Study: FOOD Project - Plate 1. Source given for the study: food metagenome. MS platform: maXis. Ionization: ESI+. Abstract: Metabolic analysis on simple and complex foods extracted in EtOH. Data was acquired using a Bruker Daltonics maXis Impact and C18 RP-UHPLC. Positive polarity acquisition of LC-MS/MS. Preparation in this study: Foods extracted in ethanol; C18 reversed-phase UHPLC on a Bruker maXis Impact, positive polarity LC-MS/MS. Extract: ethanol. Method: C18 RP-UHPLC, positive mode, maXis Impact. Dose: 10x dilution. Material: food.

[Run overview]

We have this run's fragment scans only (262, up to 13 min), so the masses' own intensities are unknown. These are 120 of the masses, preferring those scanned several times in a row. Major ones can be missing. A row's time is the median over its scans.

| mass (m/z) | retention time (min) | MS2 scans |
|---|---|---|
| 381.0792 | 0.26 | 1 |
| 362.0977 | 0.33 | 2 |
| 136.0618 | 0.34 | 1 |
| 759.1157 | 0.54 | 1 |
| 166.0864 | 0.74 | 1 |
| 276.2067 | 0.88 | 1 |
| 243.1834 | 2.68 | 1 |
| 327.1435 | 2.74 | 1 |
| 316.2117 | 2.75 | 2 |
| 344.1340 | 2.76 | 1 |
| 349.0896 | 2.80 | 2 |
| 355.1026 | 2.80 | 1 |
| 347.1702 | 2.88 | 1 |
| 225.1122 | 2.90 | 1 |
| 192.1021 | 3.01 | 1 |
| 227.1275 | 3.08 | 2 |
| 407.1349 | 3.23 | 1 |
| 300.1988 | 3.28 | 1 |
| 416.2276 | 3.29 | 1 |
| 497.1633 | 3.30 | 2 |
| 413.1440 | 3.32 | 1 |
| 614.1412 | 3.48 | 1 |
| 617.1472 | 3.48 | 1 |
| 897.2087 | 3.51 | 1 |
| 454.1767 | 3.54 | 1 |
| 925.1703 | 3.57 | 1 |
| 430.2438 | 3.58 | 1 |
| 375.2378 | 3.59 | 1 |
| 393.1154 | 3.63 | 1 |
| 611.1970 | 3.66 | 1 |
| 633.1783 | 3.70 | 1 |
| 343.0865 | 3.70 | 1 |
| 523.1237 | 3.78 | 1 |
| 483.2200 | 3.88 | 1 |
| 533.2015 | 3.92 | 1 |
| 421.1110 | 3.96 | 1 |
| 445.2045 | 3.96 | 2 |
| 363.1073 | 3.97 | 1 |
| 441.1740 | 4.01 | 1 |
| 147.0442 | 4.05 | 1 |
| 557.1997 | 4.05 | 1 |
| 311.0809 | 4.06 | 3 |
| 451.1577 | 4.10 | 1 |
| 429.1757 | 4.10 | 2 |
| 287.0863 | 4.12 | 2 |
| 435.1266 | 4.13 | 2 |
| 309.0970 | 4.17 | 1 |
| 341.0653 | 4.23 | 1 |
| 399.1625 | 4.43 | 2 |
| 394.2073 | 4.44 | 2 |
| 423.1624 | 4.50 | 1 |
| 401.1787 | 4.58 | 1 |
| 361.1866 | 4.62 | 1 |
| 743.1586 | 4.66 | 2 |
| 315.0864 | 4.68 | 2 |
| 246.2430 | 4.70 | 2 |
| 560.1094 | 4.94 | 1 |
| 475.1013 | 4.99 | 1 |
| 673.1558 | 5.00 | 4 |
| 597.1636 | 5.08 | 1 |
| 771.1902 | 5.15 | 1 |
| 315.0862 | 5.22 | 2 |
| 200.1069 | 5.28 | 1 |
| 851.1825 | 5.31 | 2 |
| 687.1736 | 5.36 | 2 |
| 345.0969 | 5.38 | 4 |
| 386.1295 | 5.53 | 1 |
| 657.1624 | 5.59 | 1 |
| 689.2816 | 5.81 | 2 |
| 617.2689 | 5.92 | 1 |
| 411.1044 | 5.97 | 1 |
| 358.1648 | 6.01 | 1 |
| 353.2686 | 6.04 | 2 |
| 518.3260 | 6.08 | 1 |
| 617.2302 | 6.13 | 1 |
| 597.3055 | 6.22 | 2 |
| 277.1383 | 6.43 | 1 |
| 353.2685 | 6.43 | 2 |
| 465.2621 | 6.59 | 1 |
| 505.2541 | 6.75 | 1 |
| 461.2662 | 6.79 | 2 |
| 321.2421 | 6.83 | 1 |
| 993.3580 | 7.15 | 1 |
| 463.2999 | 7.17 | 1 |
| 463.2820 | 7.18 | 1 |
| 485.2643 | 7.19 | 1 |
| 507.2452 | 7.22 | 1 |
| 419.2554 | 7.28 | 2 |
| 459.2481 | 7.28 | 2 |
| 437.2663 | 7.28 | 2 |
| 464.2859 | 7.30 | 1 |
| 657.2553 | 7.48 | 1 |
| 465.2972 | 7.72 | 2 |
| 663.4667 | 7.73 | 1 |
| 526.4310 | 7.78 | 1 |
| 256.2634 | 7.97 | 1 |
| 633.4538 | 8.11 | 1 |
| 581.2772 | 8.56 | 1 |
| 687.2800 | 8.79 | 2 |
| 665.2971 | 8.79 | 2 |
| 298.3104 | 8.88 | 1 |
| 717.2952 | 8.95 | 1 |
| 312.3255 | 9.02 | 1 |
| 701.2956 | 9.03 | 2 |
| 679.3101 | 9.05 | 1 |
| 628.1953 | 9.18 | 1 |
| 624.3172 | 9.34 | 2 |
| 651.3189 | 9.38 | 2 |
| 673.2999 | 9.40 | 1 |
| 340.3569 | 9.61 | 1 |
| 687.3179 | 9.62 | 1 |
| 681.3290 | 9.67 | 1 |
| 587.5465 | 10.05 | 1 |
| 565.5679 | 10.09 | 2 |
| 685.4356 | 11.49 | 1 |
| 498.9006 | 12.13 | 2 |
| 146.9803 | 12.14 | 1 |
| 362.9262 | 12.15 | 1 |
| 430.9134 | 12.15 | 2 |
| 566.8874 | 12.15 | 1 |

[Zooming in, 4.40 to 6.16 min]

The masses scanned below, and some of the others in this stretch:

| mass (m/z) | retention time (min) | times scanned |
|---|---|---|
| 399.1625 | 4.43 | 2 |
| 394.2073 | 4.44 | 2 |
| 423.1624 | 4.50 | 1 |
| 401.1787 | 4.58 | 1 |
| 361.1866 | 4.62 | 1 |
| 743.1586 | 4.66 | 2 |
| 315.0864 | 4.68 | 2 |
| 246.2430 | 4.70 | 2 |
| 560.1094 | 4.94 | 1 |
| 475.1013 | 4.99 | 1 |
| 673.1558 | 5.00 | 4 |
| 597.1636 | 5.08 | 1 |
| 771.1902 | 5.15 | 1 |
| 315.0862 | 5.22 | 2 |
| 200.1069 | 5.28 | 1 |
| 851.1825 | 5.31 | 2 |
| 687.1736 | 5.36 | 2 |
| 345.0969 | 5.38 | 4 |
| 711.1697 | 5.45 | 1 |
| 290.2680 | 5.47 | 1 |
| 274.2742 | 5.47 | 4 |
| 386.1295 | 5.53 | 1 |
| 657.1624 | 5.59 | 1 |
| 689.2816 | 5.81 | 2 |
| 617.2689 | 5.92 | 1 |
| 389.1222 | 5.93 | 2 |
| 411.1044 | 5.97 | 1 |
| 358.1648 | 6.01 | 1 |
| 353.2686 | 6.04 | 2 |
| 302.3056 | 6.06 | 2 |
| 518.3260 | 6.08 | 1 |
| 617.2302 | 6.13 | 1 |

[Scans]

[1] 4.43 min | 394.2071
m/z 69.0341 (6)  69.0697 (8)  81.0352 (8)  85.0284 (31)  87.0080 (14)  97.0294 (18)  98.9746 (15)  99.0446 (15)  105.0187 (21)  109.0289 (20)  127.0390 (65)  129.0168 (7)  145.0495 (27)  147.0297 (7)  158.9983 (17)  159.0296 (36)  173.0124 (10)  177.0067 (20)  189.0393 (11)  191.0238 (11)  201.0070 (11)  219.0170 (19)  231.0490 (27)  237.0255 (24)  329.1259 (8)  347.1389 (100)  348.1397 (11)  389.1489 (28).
The ion is C17H32NO9+.
Fragment ions: 69.0341 = C4H5O+; 69.0697 = C5H9+; 85.0284 = C4H5O2+; 87.0080 = C3H3O3+; 97.0294 = C5H5O2+; 99.0446 = C5H7O2+; 105.0187 = C3H5O4+; 109.0289 = C6H5O2+; 127.0390 = C6H7O3+; 145.0495 = C6H9O4+; 147.0297 = C5H7O5+; 159.0296 = C6H7O5+; 189.0393 = C7H9O6+

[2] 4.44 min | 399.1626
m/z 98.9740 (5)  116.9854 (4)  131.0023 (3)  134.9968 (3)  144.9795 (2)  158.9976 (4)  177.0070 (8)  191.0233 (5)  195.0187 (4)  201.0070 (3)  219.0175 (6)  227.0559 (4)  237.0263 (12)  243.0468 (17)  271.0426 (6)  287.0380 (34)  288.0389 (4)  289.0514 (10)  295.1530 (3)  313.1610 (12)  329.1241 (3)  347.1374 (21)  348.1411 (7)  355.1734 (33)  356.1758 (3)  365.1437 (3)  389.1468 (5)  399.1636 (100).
Ion C17H28NaO9+, likely [M+Na]+ of C17H28O9; structure open.
Fragment ions: 227.0559 = C10H11O6+; 243.0468 = C8H12NaO7+; 271.0426 = C9H12NaO8+; 287.0380 = C9H12NaO9+; 329.1241 = C15H21O8+; 355.1734 = C16H28NaO7+ (CO2 lost); 399.1636 = C17H28NaO9+ precursor

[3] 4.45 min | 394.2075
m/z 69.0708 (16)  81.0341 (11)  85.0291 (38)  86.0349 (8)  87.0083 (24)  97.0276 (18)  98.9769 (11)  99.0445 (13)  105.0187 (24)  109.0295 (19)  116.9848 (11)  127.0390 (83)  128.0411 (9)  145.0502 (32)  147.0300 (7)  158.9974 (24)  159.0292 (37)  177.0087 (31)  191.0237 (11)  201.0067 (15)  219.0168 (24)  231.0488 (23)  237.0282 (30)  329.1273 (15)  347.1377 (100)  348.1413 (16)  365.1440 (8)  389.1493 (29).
Elutes with scan 2, and the two masses fit one molecule, C17H28O9, as [M+Na]+ there and [M+NH4]+ here. The ion is then C17H32NO9+.

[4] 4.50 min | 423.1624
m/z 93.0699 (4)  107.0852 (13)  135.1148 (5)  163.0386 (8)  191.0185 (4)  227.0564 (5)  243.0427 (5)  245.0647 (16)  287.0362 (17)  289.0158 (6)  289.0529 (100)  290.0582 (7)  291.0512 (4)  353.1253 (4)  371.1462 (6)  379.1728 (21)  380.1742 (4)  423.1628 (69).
Ion C19H28NaO9+, likely [M+Na]+ of C19H28O9; structure open. Likely class: Prenol lipids.
Fragment ions: 93.0699 = C7H9+; 107.0852 = C8H11+; 163.0386 = C9H7O3+; 289.0529 = C9H14NaO9+; 379.1728 = C18H28NaO7+ (CO2 lost); 423.1628 = C19H28NaO9+ precursor

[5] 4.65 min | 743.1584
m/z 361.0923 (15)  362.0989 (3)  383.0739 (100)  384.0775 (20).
Tentative composition C36H32NaO16+.
Fragment ions: 361.0923 = C18H17O8+; 383.0739 = C18H16NaO8+

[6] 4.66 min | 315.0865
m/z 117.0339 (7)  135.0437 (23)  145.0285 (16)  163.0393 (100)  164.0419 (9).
Ion C17H15O6+, likely [M+H]+ of C17H14O6; structure open.
Fragment ions: 117.0339 = C8H5O+; 135.0437 = C8H7O2+; 145.0285 = C9H5O2+; 163.0393 = C9H7O3+
Candidates for C17H14O6 [M+H]+, with the chance of each: 0.27 3,4-Dihydroxycinnamoyl-(Z)-2-(3,4-dihydroxyphenyl)ethenol, O=C(C=Cc1ccc(O)c(O)c1)OC=Cc1ccc(O)c(O)c1; 0.06 O=C(C=Cc1ccc(O)c(O)c1)Cc1ccc(O)cc1C(=O)O; 0.04 O=C(C=Cc1ccc(O)c(O)c1)OC=Cc1cc(O)cc(O)c1; 0.63 not listed

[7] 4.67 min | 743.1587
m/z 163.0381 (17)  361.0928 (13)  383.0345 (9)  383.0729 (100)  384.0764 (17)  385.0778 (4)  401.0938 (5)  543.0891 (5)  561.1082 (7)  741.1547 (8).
Tentative composition C36H32NaO16+.
Fragment ions: 361.0928 = C18H17O8+; 383.0729 = C18H16NaO8+; 543.0891 = C27H20NaO11+

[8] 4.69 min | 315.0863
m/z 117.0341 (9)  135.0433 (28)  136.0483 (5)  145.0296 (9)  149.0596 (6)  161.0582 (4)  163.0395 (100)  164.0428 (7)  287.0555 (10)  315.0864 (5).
Ion C17H15O6+, likely [M+H]+ of C17H14O6; structure open.
Fragment ions: 117.0341 = C8H5O+; 135.0433 = C8H7O2+; 149.0596 = C9H9O2+; 163.0395 = C9H7O3+; 287.0555 = C15H11O6+ (C2H4 lost); 315.0864 = C17H15O6+ precursor
Candidates for C17H14O6 [M+H]+, with the chance of each: 0.27 3,4-Dihydroxycinnamoyl-(Z)-2-(3,4-dihydroxyphenyl)ethenol, O=C(C=Cc1ccc(O)c(O)c1)OC=Cc1ccc(O)c(O)c1; 0.06 O=C(C=Cc1ccc(O)c(O)c1)Cc1ccc(O)cc1C(=O)O; 0.04 O=C(C=Cc1ccc(O)c(O)c1)OC=Cc1cc(O)cc(O)c1; 0.63 not listed

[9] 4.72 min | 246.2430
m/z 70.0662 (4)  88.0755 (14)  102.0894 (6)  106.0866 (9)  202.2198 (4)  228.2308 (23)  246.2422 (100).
The ion is C14H32NO2+. A better scan would help confirm this.

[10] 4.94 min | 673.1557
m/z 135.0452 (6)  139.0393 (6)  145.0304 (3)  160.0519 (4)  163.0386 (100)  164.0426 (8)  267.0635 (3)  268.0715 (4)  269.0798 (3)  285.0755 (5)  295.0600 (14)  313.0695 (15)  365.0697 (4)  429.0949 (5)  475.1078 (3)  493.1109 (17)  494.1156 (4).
Ion C35H29O14+, likely [M+H]+ of C35H28O14; structure open. A better scan would help confirm this.
Fragment ions: 139.0393 = C7H7O3+; 163.0386 = C9H7O3+; 285.0755 = C16H13O5+; 295.0600 = C17H11O5+

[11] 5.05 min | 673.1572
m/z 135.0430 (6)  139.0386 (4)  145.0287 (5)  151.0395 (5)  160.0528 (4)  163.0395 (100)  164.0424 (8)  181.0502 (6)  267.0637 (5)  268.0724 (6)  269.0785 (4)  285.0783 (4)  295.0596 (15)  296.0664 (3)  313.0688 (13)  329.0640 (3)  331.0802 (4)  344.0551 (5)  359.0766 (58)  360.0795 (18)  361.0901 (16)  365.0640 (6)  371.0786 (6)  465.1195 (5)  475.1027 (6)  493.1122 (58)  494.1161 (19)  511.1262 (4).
Ion C35H29O14+, likely [M+H]+ of C35H28O14; structure open. A better scan would help confirm this.
Fragment ions: 139.0386 = C7H7O3+; 145.0287 = C9H5O2+; 151.0395 = C8H7O3+; 163.0395 = C9H7O3+; 181.0502 = C9H9O4+; 295.0596 = C17H11O5+; 359.0766 = C18H15O8+; 465.1195 = C25H21O9+; 475.1027 = C26H19O9+; 493.1122 = C26H21O10+

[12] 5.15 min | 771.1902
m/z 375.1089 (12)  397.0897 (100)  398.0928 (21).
The ion is C38H36NaO16+.
Fragment ions: 375.1089 = C19H19O8+; 397.0897 = C19H18NaO8+

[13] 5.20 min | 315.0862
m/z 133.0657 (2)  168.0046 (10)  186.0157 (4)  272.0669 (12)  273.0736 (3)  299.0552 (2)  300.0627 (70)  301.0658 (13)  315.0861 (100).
Pectolinarigenin, COc1ccc(-c2cc(=O)c3c(O)c(OC)c(O)cc3o2)cc1 or a close isomer (C17H14O6, [M+H]+). Likely class: Flavonoids.
Fragment ions: 168.0046 = C7H4O5+•; 300.0627 = C16H12O6+•; 315.0861 = C17H15O6+ precursor
Candidates for C17H14O6 [M+H]+, with the chance of each: 0.47 Pectolinarigenin, COc1ccc(-c2cc(=O)c3c(O)c(OC)c(O)cc3o2)cc1; 0.07 ladanein, COc1ccc(-c2cc(=O)c3c(O)c(O)c(OC)cc3o2)cc1; 0.46 not listed

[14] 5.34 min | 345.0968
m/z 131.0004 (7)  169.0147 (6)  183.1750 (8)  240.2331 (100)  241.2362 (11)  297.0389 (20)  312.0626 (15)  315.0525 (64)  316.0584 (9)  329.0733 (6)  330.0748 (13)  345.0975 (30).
The ion is C18H17O7+.

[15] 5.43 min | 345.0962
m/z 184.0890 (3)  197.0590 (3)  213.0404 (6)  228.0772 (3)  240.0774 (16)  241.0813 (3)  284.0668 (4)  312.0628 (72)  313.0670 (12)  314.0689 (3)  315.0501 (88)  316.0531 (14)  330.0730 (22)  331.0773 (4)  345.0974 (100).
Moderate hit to Nevadensin, COc1ccc(-c2cc(=O)c3c(O)c(OC)c(O)c(OC)c3o2)cc1; C18H16O7 as [M+H]+. The formula is firmer than the structure. (Flavonoids).
Fragment ions: 197.0590 = C13H9O2+; 213.0404 = C9H9O6+; 312.0628 = C17H12O6+•; 315.0501 = C16H11O7+ (C2H6 lost); 330.0730 = C17H14O7+•; 345.0974 = C18H17O7+ precursor

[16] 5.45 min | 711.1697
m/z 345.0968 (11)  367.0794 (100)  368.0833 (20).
Appears at about the same time as scan 15, and the two masses fit one molecule, C18H16O7, as [M+H]+ there and [2M+Na]+ here. So this ion is probably C36H32NaO14+.
Fragment ions: 345.0968 = C18H17O7+; 367.0794 = C18H16NaO7+

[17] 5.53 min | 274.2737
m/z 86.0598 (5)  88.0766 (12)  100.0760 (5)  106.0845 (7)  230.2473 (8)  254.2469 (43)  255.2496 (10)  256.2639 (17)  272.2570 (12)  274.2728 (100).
The ion is C16H36NO2+.

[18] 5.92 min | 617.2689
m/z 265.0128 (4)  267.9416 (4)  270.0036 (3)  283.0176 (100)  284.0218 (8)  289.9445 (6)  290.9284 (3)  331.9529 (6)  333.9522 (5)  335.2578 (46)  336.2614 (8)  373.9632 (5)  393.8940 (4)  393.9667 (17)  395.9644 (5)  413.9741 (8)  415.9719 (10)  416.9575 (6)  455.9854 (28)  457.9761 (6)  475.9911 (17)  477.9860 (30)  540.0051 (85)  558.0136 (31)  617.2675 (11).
The ion is C27H47NaO12P+. Much of the strong signal is not assigned to this ion.

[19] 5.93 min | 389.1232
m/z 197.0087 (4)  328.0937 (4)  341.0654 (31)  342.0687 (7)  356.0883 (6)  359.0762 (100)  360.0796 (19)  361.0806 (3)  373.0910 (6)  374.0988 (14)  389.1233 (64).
[M+H]+, C20H20O8, COc1ccc(-c2cc(=O)c3c(O)c(OC)c(OC)c(OC)c3o2)cc1OC, 5-Demethylnobiletin [level 2]. Compound class: Phenylpropanoids and polyketides / Flavonoids.
Fragment ions: 197.0087 = C8H5O6+; 341.0654 = C18H13O7+; 359.0762 = C18H15O8+ (C2H6 lost); 373.0910 = C19H17O8+ (CH4 lost); 374.0988 = C19H18O8+•; 389.1233 = C20H21O8+ precursor

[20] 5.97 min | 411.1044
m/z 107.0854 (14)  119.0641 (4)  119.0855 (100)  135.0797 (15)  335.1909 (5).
Elutes with scan 19, and the two masses fit one molecule, C20H20O8, as [M+H]+ there and [M+Na]+ here. So this ion is probably C20H20NaO8+.
Fragment ions: 107.0854 = C8H11+; 119.0855 = C9H11+; 135.0797 = C9H11O+

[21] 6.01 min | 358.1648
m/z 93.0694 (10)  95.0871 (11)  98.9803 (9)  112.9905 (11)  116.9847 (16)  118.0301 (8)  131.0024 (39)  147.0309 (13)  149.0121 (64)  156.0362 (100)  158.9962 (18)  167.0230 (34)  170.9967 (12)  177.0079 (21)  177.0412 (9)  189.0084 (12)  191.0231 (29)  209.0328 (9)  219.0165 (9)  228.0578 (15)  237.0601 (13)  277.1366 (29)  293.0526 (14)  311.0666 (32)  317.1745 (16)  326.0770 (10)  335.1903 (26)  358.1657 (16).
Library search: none. Formula: undetermined. Fragments with one fitting formula: 93.0694 C7H9+.

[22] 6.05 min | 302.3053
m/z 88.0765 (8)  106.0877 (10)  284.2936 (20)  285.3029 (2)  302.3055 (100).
The ion is C18H40NO2+.

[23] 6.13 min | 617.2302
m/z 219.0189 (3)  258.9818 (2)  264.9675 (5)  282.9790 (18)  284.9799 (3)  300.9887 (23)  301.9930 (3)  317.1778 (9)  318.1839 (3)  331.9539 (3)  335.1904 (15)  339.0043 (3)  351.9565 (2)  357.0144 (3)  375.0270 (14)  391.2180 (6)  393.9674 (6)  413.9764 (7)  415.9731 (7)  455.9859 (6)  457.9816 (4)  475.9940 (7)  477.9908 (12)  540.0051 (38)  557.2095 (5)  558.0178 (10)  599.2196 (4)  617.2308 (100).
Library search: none. Formula: undetermined. Mass differences fit H2O to 599.2196, C2H4O2 to 557.2095.

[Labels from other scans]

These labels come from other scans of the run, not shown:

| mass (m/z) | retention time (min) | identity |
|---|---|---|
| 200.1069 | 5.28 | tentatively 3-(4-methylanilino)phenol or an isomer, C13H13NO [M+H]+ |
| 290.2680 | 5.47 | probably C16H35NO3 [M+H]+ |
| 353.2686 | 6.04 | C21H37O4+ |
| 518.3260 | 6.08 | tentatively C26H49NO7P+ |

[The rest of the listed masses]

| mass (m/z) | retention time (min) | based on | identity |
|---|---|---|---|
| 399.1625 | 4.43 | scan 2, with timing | probably [M+Na]+ of the molecule that gives 394.2073 (C17H28O9) |
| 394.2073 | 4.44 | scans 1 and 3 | probably C17H28O9 [M+NH4]+ |
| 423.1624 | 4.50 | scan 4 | probably C19H28O9 [M+Na]+ |
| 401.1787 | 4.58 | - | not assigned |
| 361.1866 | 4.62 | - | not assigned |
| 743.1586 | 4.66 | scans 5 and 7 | tentatively C36H32NaO16+ |
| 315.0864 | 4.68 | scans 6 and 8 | probably C17H14O6 [M+H]+ |
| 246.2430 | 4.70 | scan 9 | probably C14H32NO2+ |
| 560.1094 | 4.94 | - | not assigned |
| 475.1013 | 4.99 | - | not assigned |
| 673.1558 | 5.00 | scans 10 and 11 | probably C35H28O14 [M+H]+ |
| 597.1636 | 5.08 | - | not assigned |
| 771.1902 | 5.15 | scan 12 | C38H36NaO16+ |
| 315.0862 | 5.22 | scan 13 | Pectolinarigenin or an isomer, C17H14O6 [M+H]+ |
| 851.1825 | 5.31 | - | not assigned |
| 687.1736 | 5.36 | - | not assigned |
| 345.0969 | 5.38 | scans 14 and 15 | tentatively Nevadensin or an isomer, C18H16O7 [M+H]+ |
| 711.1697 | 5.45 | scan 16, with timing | probably [2M+Na]+ of the molecule that gives 345.0969 (tentatively Nevadensin or an isomer) |
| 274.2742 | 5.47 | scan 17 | probably C16H36NO2+ |
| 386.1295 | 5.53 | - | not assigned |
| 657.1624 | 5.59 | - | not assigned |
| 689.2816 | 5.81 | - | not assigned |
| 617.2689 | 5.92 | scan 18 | probably C27H47NaO12P+ (the spectrum may be mixed) |
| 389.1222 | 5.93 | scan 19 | putatively 5-Demethylnobiletin, C20H20O8 [M+H]+ |
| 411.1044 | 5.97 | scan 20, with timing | probably [M+Na]+ of the molecule that gives 389.1222 (putatively 5-Demethylnobiletin) |
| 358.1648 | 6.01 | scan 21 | not assigned |
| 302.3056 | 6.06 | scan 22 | probably C18H40NO2+ |
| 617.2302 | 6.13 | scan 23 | not assigned |

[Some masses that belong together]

- At 4.44 min, 2 masses probably come from one molecule, C17H28O9: 394.2073 [M+NH4]+ and 399.1625 [M+Na]+.
- At 5.38 min, 2 masses probably come from one molecule, tentatively Nevadensin or an isomer (C18H16O7): 345.0969 [M+H]+ and 711.1697 [2M+Na]+.
- At 5.93 min, 2 masses probably come from one molecule, putatively 5-Demethylnobiletin (C20H20O8): 389.1222 [M+H]+ and 411.1044 [M+Na]+.